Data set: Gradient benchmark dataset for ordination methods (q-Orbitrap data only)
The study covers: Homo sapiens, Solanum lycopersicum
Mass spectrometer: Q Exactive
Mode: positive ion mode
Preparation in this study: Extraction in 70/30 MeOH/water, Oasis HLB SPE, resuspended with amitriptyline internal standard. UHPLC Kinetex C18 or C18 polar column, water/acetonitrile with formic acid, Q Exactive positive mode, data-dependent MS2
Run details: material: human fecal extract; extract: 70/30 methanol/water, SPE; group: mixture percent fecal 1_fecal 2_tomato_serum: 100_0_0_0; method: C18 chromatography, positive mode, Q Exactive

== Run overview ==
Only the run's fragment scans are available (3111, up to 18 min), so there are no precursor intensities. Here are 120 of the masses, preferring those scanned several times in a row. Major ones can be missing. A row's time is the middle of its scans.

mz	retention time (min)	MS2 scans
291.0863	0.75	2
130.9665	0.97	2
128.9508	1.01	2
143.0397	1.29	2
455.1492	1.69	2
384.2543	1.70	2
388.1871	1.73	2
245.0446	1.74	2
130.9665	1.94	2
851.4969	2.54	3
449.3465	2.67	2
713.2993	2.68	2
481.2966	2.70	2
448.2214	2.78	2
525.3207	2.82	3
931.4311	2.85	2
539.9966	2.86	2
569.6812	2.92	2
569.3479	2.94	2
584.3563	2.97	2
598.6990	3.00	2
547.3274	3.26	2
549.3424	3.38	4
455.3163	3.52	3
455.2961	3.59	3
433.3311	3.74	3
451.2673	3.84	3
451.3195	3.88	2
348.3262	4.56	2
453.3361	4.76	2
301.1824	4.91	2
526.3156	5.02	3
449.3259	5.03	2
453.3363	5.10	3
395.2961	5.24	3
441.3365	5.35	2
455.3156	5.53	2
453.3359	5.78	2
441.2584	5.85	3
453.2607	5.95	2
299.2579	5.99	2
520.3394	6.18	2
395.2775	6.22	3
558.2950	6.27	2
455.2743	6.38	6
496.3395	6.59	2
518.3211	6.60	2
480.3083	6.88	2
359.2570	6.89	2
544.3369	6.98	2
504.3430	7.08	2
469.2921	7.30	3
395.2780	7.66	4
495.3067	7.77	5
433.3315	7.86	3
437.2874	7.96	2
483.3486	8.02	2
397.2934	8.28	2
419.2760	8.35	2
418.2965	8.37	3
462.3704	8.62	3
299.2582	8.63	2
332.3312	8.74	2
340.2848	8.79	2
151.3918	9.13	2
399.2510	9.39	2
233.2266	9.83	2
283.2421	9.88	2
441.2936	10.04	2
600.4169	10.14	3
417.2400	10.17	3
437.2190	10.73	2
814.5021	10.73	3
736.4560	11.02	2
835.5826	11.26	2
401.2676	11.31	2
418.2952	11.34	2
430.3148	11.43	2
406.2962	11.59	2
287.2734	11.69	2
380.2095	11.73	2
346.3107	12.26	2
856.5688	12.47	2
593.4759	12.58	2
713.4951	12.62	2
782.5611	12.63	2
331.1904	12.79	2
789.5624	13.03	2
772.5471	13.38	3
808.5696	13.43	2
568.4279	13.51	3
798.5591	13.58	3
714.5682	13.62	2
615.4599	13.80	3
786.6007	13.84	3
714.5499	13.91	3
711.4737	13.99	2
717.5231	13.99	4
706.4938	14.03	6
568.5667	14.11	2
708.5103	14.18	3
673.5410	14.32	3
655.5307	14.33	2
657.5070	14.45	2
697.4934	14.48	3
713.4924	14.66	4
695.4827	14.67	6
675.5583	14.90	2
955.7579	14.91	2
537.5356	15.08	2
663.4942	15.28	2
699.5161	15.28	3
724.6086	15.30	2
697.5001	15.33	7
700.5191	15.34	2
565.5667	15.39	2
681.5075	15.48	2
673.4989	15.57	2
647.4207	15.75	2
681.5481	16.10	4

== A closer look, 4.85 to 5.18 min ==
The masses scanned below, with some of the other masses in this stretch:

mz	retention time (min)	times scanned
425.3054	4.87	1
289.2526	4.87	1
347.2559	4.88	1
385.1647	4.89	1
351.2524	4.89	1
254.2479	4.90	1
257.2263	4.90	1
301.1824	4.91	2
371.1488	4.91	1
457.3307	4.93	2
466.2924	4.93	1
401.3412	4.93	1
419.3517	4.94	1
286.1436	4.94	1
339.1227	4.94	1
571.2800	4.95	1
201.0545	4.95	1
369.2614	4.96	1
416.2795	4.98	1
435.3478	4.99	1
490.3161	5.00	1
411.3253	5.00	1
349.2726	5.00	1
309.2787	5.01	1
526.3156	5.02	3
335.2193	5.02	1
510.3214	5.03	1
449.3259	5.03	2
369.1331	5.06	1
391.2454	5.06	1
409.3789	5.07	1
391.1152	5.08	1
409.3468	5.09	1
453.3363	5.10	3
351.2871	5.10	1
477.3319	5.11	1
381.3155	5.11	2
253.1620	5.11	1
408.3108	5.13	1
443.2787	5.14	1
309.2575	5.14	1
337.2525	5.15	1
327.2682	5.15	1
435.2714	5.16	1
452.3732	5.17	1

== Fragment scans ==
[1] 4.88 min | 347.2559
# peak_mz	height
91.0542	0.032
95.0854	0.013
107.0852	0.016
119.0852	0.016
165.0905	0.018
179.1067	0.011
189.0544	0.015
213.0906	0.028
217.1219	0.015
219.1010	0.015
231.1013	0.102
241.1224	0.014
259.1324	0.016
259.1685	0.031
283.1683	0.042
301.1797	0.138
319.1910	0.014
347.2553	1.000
Small ions: 119.0852 C9H11+, 107.0852 C8H11+, 95.0854 C7H11+, 91.0542 C7H7+.

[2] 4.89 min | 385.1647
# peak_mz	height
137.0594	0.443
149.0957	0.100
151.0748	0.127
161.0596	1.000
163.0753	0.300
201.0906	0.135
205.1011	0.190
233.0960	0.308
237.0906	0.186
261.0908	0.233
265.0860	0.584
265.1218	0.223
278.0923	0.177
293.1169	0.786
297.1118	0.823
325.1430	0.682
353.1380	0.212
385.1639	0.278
Ion formula C22H25O6+; adduct and structure open. Confidence 0.99.

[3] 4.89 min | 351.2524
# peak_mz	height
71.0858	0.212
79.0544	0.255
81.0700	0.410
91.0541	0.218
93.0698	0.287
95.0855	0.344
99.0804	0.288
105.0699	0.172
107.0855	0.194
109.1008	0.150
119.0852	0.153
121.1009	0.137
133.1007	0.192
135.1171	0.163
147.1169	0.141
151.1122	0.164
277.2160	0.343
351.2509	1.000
Assigned ions: 95.0855 C7H11+, 81.0700 C6H9+. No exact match. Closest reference: FA 18:3;O ([M+H]+ 295.2268), shifted by +56.0262 (+C3H4O). Formula C21H34O4, [M+H]+. Treat the relationship as a lead only.

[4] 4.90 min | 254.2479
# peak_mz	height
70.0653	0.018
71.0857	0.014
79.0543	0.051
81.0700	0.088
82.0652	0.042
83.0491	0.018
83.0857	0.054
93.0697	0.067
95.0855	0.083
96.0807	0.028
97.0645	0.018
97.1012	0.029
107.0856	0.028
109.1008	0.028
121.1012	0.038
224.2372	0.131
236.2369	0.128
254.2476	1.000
Fragments: 236.2369 C16H30N+, 224.2372 C15H30N+, 81.0700 C6H9+. Ion formula C16H32NO+; adduct and structure open. Confidence 0.99.

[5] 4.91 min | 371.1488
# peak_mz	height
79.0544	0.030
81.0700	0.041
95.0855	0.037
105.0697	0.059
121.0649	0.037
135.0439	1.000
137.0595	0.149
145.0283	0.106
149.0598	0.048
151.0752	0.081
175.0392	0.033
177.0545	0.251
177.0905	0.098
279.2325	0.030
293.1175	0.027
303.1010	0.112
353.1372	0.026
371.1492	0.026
Ion formula C21H23O6+; adduct and structure open. Confidence 1.00.

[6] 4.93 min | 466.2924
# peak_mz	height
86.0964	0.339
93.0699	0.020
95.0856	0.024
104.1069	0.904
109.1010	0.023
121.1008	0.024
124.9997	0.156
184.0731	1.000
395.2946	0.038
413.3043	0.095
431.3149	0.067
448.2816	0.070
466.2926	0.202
Fragments: 448.2816 C22H43NO6P+, 184.0731 C5H15NO4P+, 124.9997 C2H6O4P+, 104.1069 C5H14NO+, 86.0964 C5H12N+. Fragments are those of a lysophosphatidylcholine. Mass fits LPC 14:1, C22H44NO7P, as [M+H]+.

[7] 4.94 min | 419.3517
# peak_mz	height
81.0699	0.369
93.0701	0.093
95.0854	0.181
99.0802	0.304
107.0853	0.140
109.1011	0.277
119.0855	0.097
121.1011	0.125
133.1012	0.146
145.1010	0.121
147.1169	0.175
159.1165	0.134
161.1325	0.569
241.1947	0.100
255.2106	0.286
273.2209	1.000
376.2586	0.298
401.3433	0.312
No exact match. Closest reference: Tigogenin, CC1CCC2(OC1)OC1CC3C4CCC5CC(O)CCC5(C)C4CCC3(C)C1C2C ([M+H]+ 417.3363), shifted by +2.0157 (+H2). Formula C27H46O3, [M+H]+. The formula is firmer than the structure.

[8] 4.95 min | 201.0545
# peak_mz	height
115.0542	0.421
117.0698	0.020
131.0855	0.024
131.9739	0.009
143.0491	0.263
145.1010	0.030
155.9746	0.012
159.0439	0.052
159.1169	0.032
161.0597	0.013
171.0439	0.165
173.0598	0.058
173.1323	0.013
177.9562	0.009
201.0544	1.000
Fragment formulas: 171.0439 C11H7O2+, 143.0491 C10H7O+, 115.0542 C9H7+. Ion formula C12H9O3+; adduct and structure open. Confidence 1.00.

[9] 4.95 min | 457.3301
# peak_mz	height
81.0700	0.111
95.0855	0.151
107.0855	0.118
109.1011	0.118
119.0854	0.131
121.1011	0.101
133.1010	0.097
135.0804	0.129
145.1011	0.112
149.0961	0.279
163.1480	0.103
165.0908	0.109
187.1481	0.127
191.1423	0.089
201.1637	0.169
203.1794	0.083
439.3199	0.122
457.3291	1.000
Assigned product ions: 201.1637 C15H21+, 149.0961 C10H13O+, 95.0855 C7H11+. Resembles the [M+H]+ spectrum of a known compound (CC(=CCCC(C)C1CCC2(C)C3=CCC4C(C)(C)C(=O)CCC4(C)C3CCC12C)C(=O)O, m/z 455.3520); the precursor differs by +O -CH2. So [M+H]+ of C29H44O4. The formula is firmer than the structure.

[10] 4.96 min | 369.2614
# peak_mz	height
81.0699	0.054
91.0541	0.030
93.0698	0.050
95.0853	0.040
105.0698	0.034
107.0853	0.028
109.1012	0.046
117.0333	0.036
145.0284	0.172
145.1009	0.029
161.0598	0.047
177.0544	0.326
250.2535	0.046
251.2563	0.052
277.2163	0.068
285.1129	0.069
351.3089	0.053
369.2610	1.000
Small ions: 109.1012 C8H13+, 105.0698 C8H9+, 95.0853 C7H11+, 93.0698 C7H9+, 81.0699 C6H9+.

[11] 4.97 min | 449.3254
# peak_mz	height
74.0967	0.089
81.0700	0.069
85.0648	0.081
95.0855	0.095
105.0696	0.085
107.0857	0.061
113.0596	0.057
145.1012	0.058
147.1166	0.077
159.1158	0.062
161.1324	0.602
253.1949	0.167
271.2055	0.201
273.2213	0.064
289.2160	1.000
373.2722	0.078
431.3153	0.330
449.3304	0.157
Fragment formulas: 431.3153 C27H43O4+, 289.2160 C19H29O2+, 271.2055 C19H27O+, 161.1324 C12H17+, 105.0696 C8H9+, 95.0855 C7H11+. Ion formula C27H45O5+; adduct and structure open. Confidence 1.00.

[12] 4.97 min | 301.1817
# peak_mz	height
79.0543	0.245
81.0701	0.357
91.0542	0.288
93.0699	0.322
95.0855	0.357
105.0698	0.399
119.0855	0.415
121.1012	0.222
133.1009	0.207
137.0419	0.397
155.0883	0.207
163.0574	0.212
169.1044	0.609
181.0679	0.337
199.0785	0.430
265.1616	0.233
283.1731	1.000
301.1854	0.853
Losses from the precursor: 2 H2O to 265.1616. Small ions: 119.0855 C9H11+, 105.0698 C8H9+, 95.0855 C7H11+, 93.0699 C7H9+, 81.0701 C6H9+.

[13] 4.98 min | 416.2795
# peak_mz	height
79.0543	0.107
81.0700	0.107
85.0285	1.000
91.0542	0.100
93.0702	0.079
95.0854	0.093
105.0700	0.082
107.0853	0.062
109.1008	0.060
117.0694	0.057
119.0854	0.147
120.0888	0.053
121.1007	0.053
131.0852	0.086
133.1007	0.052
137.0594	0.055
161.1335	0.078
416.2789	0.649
Assigned ions: 119.0854 C9H11+, 85.0285 C4H5O2+, 81.0700 C6H9+, 79.0543 C6H7+. Ion formula C25H38NO4+; adduct and structure open. Confidence 0.99.

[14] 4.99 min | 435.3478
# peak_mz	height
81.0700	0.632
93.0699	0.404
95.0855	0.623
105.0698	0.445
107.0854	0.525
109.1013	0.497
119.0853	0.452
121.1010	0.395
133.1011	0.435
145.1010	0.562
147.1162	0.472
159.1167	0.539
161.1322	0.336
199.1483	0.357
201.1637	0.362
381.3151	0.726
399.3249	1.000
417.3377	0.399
Peaks explained: 399.3249 C27H43O2+, 381.3151 C27H41O+, 95.0855 C7H11+, 81.0700 C6H9+. Ion formula C27H47O4+; adduct and structure open. Confidence 1.00.

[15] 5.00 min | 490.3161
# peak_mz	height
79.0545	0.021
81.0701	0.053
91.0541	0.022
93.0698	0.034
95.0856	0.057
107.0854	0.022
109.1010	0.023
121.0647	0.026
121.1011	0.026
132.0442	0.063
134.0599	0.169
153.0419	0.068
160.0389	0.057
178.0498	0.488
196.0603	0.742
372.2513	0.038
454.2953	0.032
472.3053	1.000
Assigned ions: 472.3053 C28H42NO5+, 196.0603 C9H10NO4+. Precursor ion composition C28H44NO6+; no structure assigned.

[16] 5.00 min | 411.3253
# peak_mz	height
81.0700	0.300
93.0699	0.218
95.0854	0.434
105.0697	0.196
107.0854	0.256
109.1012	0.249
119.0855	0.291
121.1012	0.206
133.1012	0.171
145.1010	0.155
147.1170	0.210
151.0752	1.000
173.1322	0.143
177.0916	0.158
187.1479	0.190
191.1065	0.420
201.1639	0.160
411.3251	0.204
Fragments: 191.1065 C12H15O2+, 151.0752 C9H11O2+, 95.0854 C7H11+, 81.0700 C6H9+. Ion formula C28H43O2+; adduct and structure open. Confidence 1.00.

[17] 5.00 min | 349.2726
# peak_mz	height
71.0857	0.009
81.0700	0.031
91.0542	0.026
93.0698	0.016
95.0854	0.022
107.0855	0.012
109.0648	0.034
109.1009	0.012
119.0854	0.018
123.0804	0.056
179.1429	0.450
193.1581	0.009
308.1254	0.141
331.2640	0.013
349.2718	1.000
Assigned ions: 179.1429 C12H19O+, 123.0804 C8H11O+, 109.0648 C7H9O+, 81.0700 C6H9+. [M+H]+ of C22H36O3; a weak lead is 12,15-Epoxy-13,14-dimethyleicosa-10,12,14-trienoic acid, CCCCCc1oc(C=CCCCCCCCCC(=O)O)c(C)c1C or something close to it. Confidence 0.52.
Structure candidates for C22H36O3 [M+H]+, most likely first:
- 32% 12,15-Epoxy-13,14-dimethyleicosa-10,12,14-trienoic acid, CCCCCc1oc(C=CCCCCCCCCC(=O)O)c(C)c1C
- 68% other

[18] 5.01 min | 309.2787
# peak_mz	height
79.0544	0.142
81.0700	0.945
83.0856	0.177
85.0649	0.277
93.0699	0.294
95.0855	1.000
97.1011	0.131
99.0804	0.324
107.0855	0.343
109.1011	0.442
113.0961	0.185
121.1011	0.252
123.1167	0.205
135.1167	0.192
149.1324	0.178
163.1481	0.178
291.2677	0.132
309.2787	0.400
Fragment formulas: 95.0855 C7H11+, 81.0700 C6H9+. Ion formula C20H37O2+; adduct and structure open. Confidence 1.00. Likely class: Fatty Acyls.

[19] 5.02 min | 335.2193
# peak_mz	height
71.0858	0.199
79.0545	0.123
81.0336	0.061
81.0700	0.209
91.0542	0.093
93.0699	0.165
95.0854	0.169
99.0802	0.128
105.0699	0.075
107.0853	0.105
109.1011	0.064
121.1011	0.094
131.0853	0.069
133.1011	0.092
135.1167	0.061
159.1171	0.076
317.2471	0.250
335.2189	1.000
Assigned ions: 95.0854 C7H11+, 93.0699 C7H9+, 81.0700 C6H9+, 71.0858 C5H11+. C18H32NaO4+; most likely C18H32O4 as [M+Na]+. No structure assigned. Confidence 0.85.

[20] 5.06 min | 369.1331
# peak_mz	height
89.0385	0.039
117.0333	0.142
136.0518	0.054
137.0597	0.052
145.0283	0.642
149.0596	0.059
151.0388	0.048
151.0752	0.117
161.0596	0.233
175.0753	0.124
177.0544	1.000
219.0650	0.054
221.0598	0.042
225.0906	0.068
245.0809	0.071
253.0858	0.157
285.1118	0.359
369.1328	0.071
Marker ions: 177.0544 feruloyl acylium. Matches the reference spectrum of curcumin. Formula C21H20O6, ion [M+H]+, structure COc1cc(C=CC(=O)CC(=O)C=Cc2ccc(O)c(OC)c2)ccc1O. Ambiguous: COc1ccc(C=CC(=O)CC(=O)C=Cc2cccc(O)c2OC)cc1O fits too.

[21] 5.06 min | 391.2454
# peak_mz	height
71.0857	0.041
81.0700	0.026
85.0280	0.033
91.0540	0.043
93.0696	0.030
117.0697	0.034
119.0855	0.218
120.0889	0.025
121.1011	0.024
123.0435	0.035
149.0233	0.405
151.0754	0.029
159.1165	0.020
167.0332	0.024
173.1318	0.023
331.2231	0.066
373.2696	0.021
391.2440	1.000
Losses from the precursor: C2H4O2 to 331.2231. Fragment formulas: 331.2231 C19H32NaO3+, 149.0233 C8H5O3+, 119.0855 C9H11+, 91.0540 C7H7+. Best ion formula, uncertain: C21H36NaO5+. Confidence 0.84.
Structure candidates for C21H36O5 [M+Na]+, most likely first:
- 10% Beta-Cortol, CC12CCC(O)CC1CCC1C2C(O)CC2(C)C1CCC2(O)C(O)CO
- 90% other

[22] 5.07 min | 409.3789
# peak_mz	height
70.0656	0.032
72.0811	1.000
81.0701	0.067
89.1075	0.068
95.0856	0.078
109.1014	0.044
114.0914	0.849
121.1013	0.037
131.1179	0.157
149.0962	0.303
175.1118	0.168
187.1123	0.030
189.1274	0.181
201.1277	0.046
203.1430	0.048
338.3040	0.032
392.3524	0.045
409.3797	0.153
Fragment formulas: 189.1274 C13H17O+, 149.0962 C10H13O+, 114.0914 C6H12NO+, 72.0811 C4H10N+. Ion formula C25H49N2O2+; adduct and structure open. Confidence 0.98.

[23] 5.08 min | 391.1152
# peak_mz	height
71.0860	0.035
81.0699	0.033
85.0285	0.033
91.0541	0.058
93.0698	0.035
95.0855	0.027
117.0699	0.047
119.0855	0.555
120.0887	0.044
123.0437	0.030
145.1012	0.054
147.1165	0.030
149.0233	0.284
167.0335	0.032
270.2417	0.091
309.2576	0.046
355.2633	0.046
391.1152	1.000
Elutes with scan 20, and the two masses fit one molecule, C21H20O6, as [M+H]+ there and [M+Na]+ here. That would make the ion C21H20NaO6+.
Structure candidates for C21H20O6 [M+Na]+, most likely first:
- 21% 5'-Demethoxydeoxypodophyllotoxin, COc1ccc(C2c3cc4c(cc3CC3COC(=O)C32)OCO4)cc1OC
- 3% COc1ccc2c(c1OC)C(c1ccc3c(c1)OCO3)C1C(=O)OCC1C2
- 76% other

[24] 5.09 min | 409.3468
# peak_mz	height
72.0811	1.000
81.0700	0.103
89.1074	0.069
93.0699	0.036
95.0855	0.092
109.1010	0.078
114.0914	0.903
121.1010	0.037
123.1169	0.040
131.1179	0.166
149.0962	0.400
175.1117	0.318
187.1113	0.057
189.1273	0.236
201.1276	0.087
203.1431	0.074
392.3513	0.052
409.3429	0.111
Ion formula C29H45O+; adduct and structure open. Another ion of the same compound would help confirm this. Some main peaks are unassigned, so the spectrum may be mixed.

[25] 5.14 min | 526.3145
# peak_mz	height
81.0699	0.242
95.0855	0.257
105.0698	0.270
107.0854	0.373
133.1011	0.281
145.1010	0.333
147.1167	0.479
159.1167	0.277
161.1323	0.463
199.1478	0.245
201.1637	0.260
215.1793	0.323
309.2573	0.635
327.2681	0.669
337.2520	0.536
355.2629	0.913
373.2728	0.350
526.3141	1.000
Tentative formulas, best first: C31H44NO6+ 0.60; C29H45NNaO6+ 0.13. Under C31H44NO6+: fragment formulas: 355.2629 C24H35O2+, 337.2520 C24H33O+, 327.2681 C23H35O+, 309.2573 C23H33+, 161.1323 C12H17+, 147.1167 C11H15+. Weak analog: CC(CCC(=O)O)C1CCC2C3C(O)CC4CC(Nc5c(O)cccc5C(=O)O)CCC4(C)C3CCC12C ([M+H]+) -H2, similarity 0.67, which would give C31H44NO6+.

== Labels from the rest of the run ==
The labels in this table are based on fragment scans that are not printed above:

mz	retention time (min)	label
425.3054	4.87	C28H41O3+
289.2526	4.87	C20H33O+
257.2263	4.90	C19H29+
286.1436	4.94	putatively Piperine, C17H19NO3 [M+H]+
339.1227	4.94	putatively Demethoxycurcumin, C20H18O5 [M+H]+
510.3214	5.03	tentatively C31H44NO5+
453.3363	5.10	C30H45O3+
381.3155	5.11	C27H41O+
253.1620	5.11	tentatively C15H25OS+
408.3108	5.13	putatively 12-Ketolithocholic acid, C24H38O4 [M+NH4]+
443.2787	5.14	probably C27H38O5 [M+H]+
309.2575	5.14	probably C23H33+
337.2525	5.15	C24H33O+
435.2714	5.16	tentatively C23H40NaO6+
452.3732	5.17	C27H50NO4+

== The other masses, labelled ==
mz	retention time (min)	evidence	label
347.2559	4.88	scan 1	unknown
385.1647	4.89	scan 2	C22H25O6+
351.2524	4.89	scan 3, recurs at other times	probably C21H34O4 [M+H]+ (perhaps background, or a peak's tail)
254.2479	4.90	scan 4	C16H32NO+
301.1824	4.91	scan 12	unknown
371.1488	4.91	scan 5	C21H23O6+
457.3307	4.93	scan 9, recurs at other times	probably C29H44O4 [M+H]+ (perhaps background, or a peak's tail)
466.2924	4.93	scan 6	LPC 14:1, C22H44NO7P [M+H]+
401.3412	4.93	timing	probably [M+H-H2O]+ of the molecule that gives 419.3517 (C27H46O3)
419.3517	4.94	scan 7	probably C27H46O3 [M+H]+
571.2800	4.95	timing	probably [2M+H]+ of the molecule that gives 286.1436 (putatively Piperine)
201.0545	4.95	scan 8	C12H9O3+
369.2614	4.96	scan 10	unknown
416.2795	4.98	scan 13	C25H38NO4+
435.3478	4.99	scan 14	C27H47O4+
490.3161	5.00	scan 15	C28H44NO6+
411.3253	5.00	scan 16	C28H43O2+
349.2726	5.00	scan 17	tentatively 12,15-Epoxy-13,14-dimethyleicosa-10,12,14-trienoic acid or an isomer, C22H36O3 [M+H]+
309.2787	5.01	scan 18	C20H37O2+
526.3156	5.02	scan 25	unknown
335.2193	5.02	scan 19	probably C18H32O4 [M+Na]+
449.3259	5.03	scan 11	C27H45O5+
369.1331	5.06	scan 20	putatively curcumin or an isomer, C21H20O6 [M+H]+
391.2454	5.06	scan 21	tentatively C21H36NaO5+
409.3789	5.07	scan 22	C25H49N2O2+
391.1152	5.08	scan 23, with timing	probably [M+Na]+ of the molecule that gives 369.1331 (putatively curcumin or an isomer)
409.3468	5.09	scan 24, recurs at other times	probably C29H45O+ (the spectrum may be mixed) (perhaps background, or a peak's tail)
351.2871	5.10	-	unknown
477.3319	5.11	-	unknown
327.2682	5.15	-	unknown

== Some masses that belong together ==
- At 4.94 min, 2 masses probably come from one molecule, C27H46O3: 419.3517 [M+H]+ and 401.3412 [M+H-H2O]+.
- At 4.94 min, 2 masses probably come from one molecule, putatively Piperine (C17H19NO3): 286.1436 [M+H]+ and 571.2800 [2M+H]+.
- At 5.06 min, 2 masses probably come from one molecule, putatively curcumin or an isomer (C21H20O6): 369.1331 [M+H]+ and 391.1152 [M+Na]+.